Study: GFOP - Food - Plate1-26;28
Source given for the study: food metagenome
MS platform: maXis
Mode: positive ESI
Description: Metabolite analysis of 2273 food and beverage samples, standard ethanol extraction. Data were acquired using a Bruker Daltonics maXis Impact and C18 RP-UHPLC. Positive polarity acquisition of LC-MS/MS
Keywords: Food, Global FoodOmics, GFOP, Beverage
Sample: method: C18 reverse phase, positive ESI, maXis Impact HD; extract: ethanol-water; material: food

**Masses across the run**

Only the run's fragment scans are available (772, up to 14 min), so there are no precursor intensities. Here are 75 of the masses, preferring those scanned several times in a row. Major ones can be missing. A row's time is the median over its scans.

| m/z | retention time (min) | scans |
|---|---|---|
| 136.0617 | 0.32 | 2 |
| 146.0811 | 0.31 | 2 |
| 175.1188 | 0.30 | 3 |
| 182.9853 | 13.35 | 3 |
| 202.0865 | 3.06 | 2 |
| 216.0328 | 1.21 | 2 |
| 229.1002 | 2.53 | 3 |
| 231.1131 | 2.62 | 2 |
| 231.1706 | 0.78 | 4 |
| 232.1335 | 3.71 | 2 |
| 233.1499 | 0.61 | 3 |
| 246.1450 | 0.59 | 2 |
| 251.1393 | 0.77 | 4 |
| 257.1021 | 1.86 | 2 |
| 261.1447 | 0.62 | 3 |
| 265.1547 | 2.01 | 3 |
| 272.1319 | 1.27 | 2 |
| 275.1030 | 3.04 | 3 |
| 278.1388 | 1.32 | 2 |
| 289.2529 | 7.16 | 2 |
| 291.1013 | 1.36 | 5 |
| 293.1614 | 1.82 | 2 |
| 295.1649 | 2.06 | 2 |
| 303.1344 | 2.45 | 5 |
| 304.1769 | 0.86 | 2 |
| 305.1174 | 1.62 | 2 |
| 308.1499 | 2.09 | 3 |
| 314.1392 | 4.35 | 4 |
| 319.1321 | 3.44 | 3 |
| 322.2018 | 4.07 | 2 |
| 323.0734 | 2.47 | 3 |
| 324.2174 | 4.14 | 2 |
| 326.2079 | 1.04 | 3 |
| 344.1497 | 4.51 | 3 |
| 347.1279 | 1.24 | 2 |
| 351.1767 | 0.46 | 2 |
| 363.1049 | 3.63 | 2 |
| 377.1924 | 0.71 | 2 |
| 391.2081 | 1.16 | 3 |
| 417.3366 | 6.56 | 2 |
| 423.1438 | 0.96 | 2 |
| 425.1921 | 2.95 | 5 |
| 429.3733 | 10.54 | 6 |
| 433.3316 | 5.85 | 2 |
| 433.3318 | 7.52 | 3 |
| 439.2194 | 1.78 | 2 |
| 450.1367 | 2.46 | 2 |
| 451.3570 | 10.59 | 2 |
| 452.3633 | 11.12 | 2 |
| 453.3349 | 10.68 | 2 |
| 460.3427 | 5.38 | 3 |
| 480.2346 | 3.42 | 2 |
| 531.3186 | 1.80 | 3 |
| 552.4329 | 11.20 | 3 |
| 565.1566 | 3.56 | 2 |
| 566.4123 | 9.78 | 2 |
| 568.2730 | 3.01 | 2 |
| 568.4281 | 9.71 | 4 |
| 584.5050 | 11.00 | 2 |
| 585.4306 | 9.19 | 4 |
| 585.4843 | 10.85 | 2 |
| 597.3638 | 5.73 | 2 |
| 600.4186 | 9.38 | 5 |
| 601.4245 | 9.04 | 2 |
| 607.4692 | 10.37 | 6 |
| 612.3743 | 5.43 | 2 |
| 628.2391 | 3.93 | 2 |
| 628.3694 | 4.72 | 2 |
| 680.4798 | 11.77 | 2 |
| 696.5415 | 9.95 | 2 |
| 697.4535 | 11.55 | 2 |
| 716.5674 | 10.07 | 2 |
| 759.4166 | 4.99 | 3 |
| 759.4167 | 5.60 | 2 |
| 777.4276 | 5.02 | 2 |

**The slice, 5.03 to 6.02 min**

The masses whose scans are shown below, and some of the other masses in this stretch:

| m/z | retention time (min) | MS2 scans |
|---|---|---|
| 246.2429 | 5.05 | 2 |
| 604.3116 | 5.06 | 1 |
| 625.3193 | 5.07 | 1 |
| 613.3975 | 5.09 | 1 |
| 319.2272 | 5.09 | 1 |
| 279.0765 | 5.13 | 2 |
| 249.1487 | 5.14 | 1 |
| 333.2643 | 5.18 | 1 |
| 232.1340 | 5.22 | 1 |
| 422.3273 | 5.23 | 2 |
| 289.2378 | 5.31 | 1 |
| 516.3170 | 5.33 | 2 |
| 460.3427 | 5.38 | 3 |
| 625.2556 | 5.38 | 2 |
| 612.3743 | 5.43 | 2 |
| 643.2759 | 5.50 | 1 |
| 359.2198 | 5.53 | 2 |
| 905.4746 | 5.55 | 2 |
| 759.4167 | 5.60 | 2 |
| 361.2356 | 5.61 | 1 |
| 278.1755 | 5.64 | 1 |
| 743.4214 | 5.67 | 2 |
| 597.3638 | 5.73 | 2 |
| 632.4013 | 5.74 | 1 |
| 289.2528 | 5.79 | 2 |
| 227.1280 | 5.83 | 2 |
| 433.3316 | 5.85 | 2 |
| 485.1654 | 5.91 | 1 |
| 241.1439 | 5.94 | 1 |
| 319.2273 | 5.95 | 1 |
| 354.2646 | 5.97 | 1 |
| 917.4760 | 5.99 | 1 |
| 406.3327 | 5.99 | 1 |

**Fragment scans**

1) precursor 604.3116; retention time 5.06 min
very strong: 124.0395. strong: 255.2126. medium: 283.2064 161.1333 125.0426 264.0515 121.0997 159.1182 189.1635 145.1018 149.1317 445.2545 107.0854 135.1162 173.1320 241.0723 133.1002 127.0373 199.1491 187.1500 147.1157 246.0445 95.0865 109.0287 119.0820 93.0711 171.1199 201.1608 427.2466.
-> Fragments with one fitting formula: 173.1320 C13H17+, 124.0395 C6H6NO2+, 109.0287 C6H5O2+, 107.0854 C8H11+.

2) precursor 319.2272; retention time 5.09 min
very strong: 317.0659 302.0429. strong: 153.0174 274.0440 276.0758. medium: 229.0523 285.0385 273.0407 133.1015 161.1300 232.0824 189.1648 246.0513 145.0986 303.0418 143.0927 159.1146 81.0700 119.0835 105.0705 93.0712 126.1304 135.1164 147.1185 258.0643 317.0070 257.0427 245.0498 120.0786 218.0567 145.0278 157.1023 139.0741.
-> Ion formula probably C20H31O3+. Some main peaks are unassigned, so the spectrum may be mixed.

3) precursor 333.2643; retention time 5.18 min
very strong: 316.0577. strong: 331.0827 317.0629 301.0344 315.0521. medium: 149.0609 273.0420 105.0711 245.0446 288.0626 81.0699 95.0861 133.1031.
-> The ion is C18H37O5+. A better scan would help confirm this. Some main peaks are unassigned, so the spectrum may be mixed.

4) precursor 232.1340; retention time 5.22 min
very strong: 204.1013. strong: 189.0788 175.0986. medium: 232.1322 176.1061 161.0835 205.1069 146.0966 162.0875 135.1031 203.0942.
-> Ion C14H18NO2+, likely [M+H]+ of C14H17NO2; structure open. Estimated probability 0.71.
Assigned peaks:
  146.0966: C10H12N+ (loss of C4H6O2)
  161.0835: C10H11NO+•
  175.0986: C11H13NO+•
  176.1061: C11H14NO+ (loss of C3H4O)
  189.0788: C11H11NO2+•
  204.1013: C12H14NO2+ (loss of C2H4)
  232.1322: C14H18NO2+ precursor
Possible structures for C14H17NO2 [M+H]+ (probability):
  6-ethoxy-2,2,4-trimethylquinolin-8-one, CCOC1=CC(=O)C2=NC(C)(C)C=C(C)C2=C1 0.17
  none of these 0.83

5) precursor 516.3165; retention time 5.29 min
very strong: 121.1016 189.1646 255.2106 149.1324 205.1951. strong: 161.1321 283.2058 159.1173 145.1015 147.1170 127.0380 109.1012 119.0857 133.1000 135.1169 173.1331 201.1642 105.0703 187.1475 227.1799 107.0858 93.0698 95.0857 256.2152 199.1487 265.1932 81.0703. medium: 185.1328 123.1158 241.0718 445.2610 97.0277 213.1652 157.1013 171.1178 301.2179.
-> Ion formula probably C26H46NO9+. Estimated probability 0.70.
Assigned peaks:
  81.0703: C6H9+
  93.0698: C7H9+
  95.0857: C7H11+
  97.0277: C5H5O2+
  105.0703: C8H9+
  107.0858: C8H11+
  109.1012: C8H13+
  119.0857: C9H11+
  121.1016: C9H13+
  135.1169: C10H15+
  145.1015: C11H13+
  147.1170: C11H15+
  149.1324: C11H17+
  157.1013: C12H13+
  159.1173: C12H15+
  161.1321: C12H17+
  171.1178: C13H15+
  173.1331: C13H17+
  185.1328: C14H17+
  187.1475: C14H19+
  189.1646: C14H21+
  199.1487: C15H19+
  201.1642: C15H21+
  205.1951: C15H25+
  227.1799: C17H23+
  255.2106: C19H27+
  283.2058: C20H27O+

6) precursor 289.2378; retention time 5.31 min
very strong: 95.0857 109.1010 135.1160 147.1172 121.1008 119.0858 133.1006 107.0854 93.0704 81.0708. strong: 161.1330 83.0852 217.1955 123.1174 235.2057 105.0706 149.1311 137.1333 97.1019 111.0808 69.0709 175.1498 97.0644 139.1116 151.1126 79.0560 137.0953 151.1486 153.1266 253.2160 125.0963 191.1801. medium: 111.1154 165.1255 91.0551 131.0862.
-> Ion C16H33O4+, likely [M+H]+ of C16H32O4; structure open. Estimated probability 1.00.
Assigned peaks:
  81.0708: C6H9+
  83.0852: C6H11+
  91.0551: C7H7+
  93.0704: C7H9+
  95.0857: C7H11+
  97.0644: C6H9O+
  97.1019: C7H13+
  105.0706: C8H9+
  107.0854: C8H11+
  109.1010: C8H13+
  111.0808: C7H11O+
  119.0858: C9H11+
  121.1008: C9H13+
  123.1174: C9H15+
  125.0963: C8H13O+
  131.0862: C10H11+
  133.1006: C10H13+
  135.1160: C10H15+
  137.0953: C9H13O+
  137.1333: C10H17+
  139.1116: C9H15O+
  147.1172: C11H15+
  151.1126: C10H15O+
  151.1486: C11H19+
  153.1266: C10H17O+
  191.1801: C14H23+
  217.1955: C16H25+
  235.2057: C16H27O+ (loss of 3 H2O)
  253.2160: C16H29O2+ (loss of 2 H2O)
Possible structures for C16H32O4 [M+H]+ (probability):
  9,16-dihydroxy-palmitic acid, O=C(O)CCCCCCCC(O)CCCCCCCO 0.06
  10,16-dihydroxyhexadecanoic acid, O=C(O)CCCCCCCCC(O)CCCCCCO 0.05
  8,16-dihydroxyhexadecanoic acid, O=C(O)CCCCCCC(O)CCCCCCCCO 0.04
  none of these 0.85

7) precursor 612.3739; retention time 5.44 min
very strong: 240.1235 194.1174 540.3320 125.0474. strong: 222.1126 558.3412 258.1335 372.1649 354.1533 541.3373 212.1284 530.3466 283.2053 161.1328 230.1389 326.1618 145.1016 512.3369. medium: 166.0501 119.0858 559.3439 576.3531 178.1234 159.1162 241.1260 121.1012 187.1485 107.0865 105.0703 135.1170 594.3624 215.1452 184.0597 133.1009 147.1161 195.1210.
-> Formula candidates: C32H54NO10+, score 0.85. If C32H54NO10+: assigned product ions: 594.3624 C32H52NO9+, 576.3531 C32H50NO8+, 558.3412 C32H48NO7+, 540.3320 C32H46NO6+, 530.3466 C31H48NO6+, 512.3369 C31H46NO5+, 372.1649 C17H26NO8+, 283.2053 C20H27O+, 258.1335 C12H20NO5+, 240.1235 C12H18NO4+, 230.1389 C11H20NO4+, 222.1126 C12H16NO3+, 212.1284 C11H18NO3+, 194.1174 C11H16NO2+, 187.1485 C14H19+, 184.0597 C8H10NO4+, 178.1234 C11H16NO+, 166.0501 C8H8NO3+, 161.1328 C12H17+, 159.1162 C12H15+, 147.1161 C11H15+, 145.1016 C11H13+, 135.1170 C10H15+, 133.1009 C10H13+, 121.1012 C9H13+, 119.0858 C9H11+, 107.0865 C8H11+, 105.0703 C8H9+. Precursor loses 2 H2O to 576.3531, 3 H2O to 558.3412.

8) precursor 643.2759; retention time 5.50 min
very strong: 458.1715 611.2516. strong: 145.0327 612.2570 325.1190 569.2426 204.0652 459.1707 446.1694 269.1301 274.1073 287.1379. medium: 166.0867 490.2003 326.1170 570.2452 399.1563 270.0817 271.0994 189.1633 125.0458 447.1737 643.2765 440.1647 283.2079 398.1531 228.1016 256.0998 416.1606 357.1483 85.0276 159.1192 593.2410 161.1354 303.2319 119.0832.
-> [M+H]+ of C35H38N4O8; best candidate, uncertain: Ep-PxB-6, C=CC1=C(C)C(=Cc2[nH]c(C3c4[nH]c(Cc5[nH]c(C=O)c(C)c5CCO)c(C)c4C(=O)C3C(=O)OC)c(CCC(=O)O)c2C)NC1=O. Estimated probability 0.53.
Assigned peaks:
  85.0276: C4H5O2+
  125.0458: C4H5N4O+
  166.0867: C9H12NO2+
  189.1633: C14H21+
  204.0652: C11H10NO3+
  228.1016: C14H14NO2+
  271.0994: C19H13NO+•
  274.1073: C15H16NO4+
  303.2319: C20H31O2+
  325.1190: C18H17N2O4+
  326.1170: C22H16NO2+
  357.1483: C24H21O3+
  399.1563: C21H23N2O6+
  416.1606: C24H22N3O4+
  446.1694: C22H26N2O8+•
  458.1715: C26H24N3O5+
  569.2426: C34H35NO7+•
  593.2410: C34H33N4O6+
  611.2516: C34H35N4O7+ (loss of CH4O)
  612.2570: C34H36N4O7+•
  643.2765: C35H39N4O8+ precursor
Possible structures for C35H38N4O8 [M+H]+ (probability):
  Ep-PxB-6, C=CC1=C(C)C(=Cc2[nH]c(C3c4[nH]c(Cc5[nH]c(C=O)c(C)c5CCO)c(C)c4C(=O)C3C(=O)OC)c(CCC(=O)O)c2C)NC1=O 0.53
  none of these 0.47

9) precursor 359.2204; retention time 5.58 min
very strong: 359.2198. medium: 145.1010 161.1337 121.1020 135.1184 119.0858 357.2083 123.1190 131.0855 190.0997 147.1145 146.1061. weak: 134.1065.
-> Ion formula probably C20H32NaO4+. Estimated probability 0.71.
Assigned peaks:
  119.0858: C9H11+
  121.1020: C9H13+
  131.0855: C10H11+
  145.1010: C11H13+
  190.0997: C12H14O2+•
  359.2198: C20H32NaO4+ precursor

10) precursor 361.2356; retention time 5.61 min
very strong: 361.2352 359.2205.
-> Ion formula probably C20H34NaO4+.

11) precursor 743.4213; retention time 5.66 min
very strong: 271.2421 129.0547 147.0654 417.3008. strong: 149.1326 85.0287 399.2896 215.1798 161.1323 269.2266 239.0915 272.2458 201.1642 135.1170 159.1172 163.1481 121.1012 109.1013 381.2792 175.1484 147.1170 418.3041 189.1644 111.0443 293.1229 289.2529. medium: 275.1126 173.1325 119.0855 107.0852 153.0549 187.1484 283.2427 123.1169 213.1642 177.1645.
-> Ion C38H63O14+, likely [M+H]+ of C38H62O14; structure open. Estimated probability 0.77. Class: Prenol lipids.
Assigned peaks:
  85.0287: C4H5O2+
  107.0852: C8H11+
  109.1013: C8H13+
  111.0443: C6H7O2+
  119.0855: C9H11+
  121.1012: C9H13+
  123.1169: C9H15+
  129.0547: C6H9O3+
  135.1170: C10H15+
  147.0654: C6H11O4+
  147.1170: C11H15+
  149.1326: C11H17+
  153.0549: C8H9O3+
  159.1172: C12H15+
  161.1323: C12H17+
  163.1481: C12H19+
  173.1325: C13H17+
  175.1484: C13H19+
  177.1645: C13H21+
  187.1484: C14H19+
  189.1644: C14H21+
  201.1642: C15H21+
  213.1642: C16H21+
  215.1798: C16H23+
  239.0915: C12H15O5+
  269.2266: C20H29+
  271.2421: C20H31+
  275.1126: C12H19O7+
  283.2427: C21H31+
  289.2529: C20H33O+
  293.1229: C12H21O8+
  381.2792: C26H37O2+
  399.2896: C26H39O3+
  417.3008: C26H41O4+

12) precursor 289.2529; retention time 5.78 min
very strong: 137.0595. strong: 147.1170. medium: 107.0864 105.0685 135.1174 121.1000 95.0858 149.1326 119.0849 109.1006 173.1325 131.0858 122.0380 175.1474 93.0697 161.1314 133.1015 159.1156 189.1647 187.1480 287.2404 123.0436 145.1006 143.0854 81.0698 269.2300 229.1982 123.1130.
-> Ion formula probably C20H33O+. Some main peaks are unassigned, so the spectrum may be mixed.

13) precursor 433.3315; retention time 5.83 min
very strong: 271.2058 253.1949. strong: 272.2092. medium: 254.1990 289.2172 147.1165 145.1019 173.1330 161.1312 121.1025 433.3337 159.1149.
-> [M+H]+ of C27H44O4; a weak lead is Gitogenin, CC1CCC2(OC1)OC1CC3C4CCC5CC(O)C(O)CC5(C)C4CCC3(C)C1C2C or something close to it. Estimated probability 0.51.
Assigned peaks:
  145.1019: C11H13+
  147.1165: C11H15+
  173.1330: C13H17+
  271.2058: C19H27O+
  289.2172: C19H29O2+
  433.3337: C27H45O4+ precursor
Possible structures for C27H44O4 [M+H]+ (probability):
  Gitogenin, CC1CCC2(OC1)OC1CC3C4CCC5CC(O)C(O)CC5(C)C4CCC3(C)C1C2C 0.22
  Rockogenin, CC1CCC2(OC1)OC1CC3C4CCC5CC(O)CCC5(C)C4CC(O)C3(C)C1C2C 0.07
  Chlorogenin, CC1CCC2(OC1)OC1CC3C4CC(O)C5CC(O)CCC5(C)C4CCC3(C)C1C2C 0.05
  5beta-spirostan-1beta,3alpha-diol, CC1CCC2(OC1)OC1CC3C4CCC5CC(O)CC(O)C5(C)C4CCC3(C)C1C2C 0.04
  none of these 0.62

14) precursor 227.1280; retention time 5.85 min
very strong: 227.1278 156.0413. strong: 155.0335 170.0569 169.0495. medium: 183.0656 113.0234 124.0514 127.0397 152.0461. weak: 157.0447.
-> Likely Allixin, CCCCCc1oc(C)c(OC)c(=O)c1O (C12H18O4, [M+H]+). Estimated probability 0.73. Class: Pyrans.
Assigned peaks:
  113.0234: C5H5O3+
  127.0397: C6H7O3+
  155.0335: C7H7O4+ (*c1oc(C)c(OC)c(=O)c1O)
  156.0413: C7H8O4+•
  169.0495: C8H9O4+ (*Cc1oc(C)c(OC)c(=O)c1O)
  170.0569: C8H10O4+•
  183.0656: C9H11O4+ (loss of C3H8)
  227.1278: C12H19O4+ precursor
Possible structures for C12H18O4 [M+H]+ (probability):
  Allixin, CCCCCc1oc(C)c(OC)c(=O)c1O 0.73
  3-butyl-4,5-dimethoxybenzene-1,2-diol, CCCCc1c(O)c(O)cc(OC)c1OC 0.03
  none of these 0.24

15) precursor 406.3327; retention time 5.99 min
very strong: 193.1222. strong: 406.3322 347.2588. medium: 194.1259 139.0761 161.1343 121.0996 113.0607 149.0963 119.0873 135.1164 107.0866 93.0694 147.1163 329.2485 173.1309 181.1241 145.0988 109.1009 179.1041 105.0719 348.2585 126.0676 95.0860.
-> Ion formula probably C25H44NO3+. Estimated probability 0.89.
Assigned peaks:
  93.0694: C7H9+
  95.0860: C7H11+
  109.1009: C8H13+
  113.0607: C6H9O2+
  135.1164: C10H15+
  139.0761: C8H11O2+
  147.1163: C11H15+
  149.0963: C10H13O+
  193.1222: C12H17O2+
  329.2485: C22H33O2+
  347.2588: C22H35O3+ (loss of C3H9N)
  406.3322: C25H44NO3+ precursor

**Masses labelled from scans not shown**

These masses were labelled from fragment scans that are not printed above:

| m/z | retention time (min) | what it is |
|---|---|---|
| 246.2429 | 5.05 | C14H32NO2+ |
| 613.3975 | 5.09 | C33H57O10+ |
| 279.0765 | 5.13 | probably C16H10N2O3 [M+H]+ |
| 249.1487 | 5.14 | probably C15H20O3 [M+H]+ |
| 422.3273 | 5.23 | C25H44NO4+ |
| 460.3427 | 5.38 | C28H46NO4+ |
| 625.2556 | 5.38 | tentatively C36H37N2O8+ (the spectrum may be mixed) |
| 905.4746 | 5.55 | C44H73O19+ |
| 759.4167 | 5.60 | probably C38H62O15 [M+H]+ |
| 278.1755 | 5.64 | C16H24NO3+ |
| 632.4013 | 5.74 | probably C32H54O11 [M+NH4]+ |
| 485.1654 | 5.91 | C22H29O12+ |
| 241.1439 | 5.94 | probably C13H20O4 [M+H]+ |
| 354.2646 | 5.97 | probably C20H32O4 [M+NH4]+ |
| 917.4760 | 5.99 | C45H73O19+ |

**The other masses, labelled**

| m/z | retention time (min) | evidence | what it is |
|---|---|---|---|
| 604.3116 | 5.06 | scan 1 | unlabelled |
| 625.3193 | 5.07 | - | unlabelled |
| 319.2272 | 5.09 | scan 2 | tentatively C20H31O3+ (the spectrum may be mixed) |
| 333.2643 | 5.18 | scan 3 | probably C18H37O5+ (the spectrum may be mixed) |
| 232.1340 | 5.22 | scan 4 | probably C14H17NO2 [M+H]+ |
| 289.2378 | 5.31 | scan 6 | probably C16H32O4 [M+H]+ |
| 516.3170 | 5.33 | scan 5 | tentatively C26H46NO9+ |
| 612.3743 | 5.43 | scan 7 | unlabelled |
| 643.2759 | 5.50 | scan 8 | tentatively Ep-PxB-6, C35H38N4O8 [M+H]+ |
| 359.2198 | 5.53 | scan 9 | tentatively C20H32NaO4+ |
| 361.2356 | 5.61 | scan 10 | tentatively C20H34NaO4+ |
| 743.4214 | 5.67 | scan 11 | probably C38H62O14 [M+H]+ |
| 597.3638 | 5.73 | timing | probably [M+H-H2O]+ of the molecule that gives 632.4013 (C32H54O11) |
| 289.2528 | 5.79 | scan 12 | tentatively C20H33O+ (the spectrum may be mixed) |
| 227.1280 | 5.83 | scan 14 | likely Allixin, C12H18O4 [M+H]+ |
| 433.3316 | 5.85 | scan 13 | tentatively Gitogenin or an isomer, C27H44O4 [M+H]+ |
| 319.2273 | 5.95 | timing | probably [M+H-H2O]+ of the molecule that gives 354.2646 (C20H32O4) |
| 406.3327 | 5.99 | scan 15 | tentatively C25H44NO3+ |

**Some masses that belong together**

- At 5.74 min, 2 masses probably come from one molecule, C32H54O11: 632.4013 [M+NH4]+ and 597.3638 [M+H-H2O]+.
- At 5.97 min, 2 masses probably come from one molecule, C20H32O4: 354.2646 [M+NH4]+ and 319.2273 [M+H-H2O]+.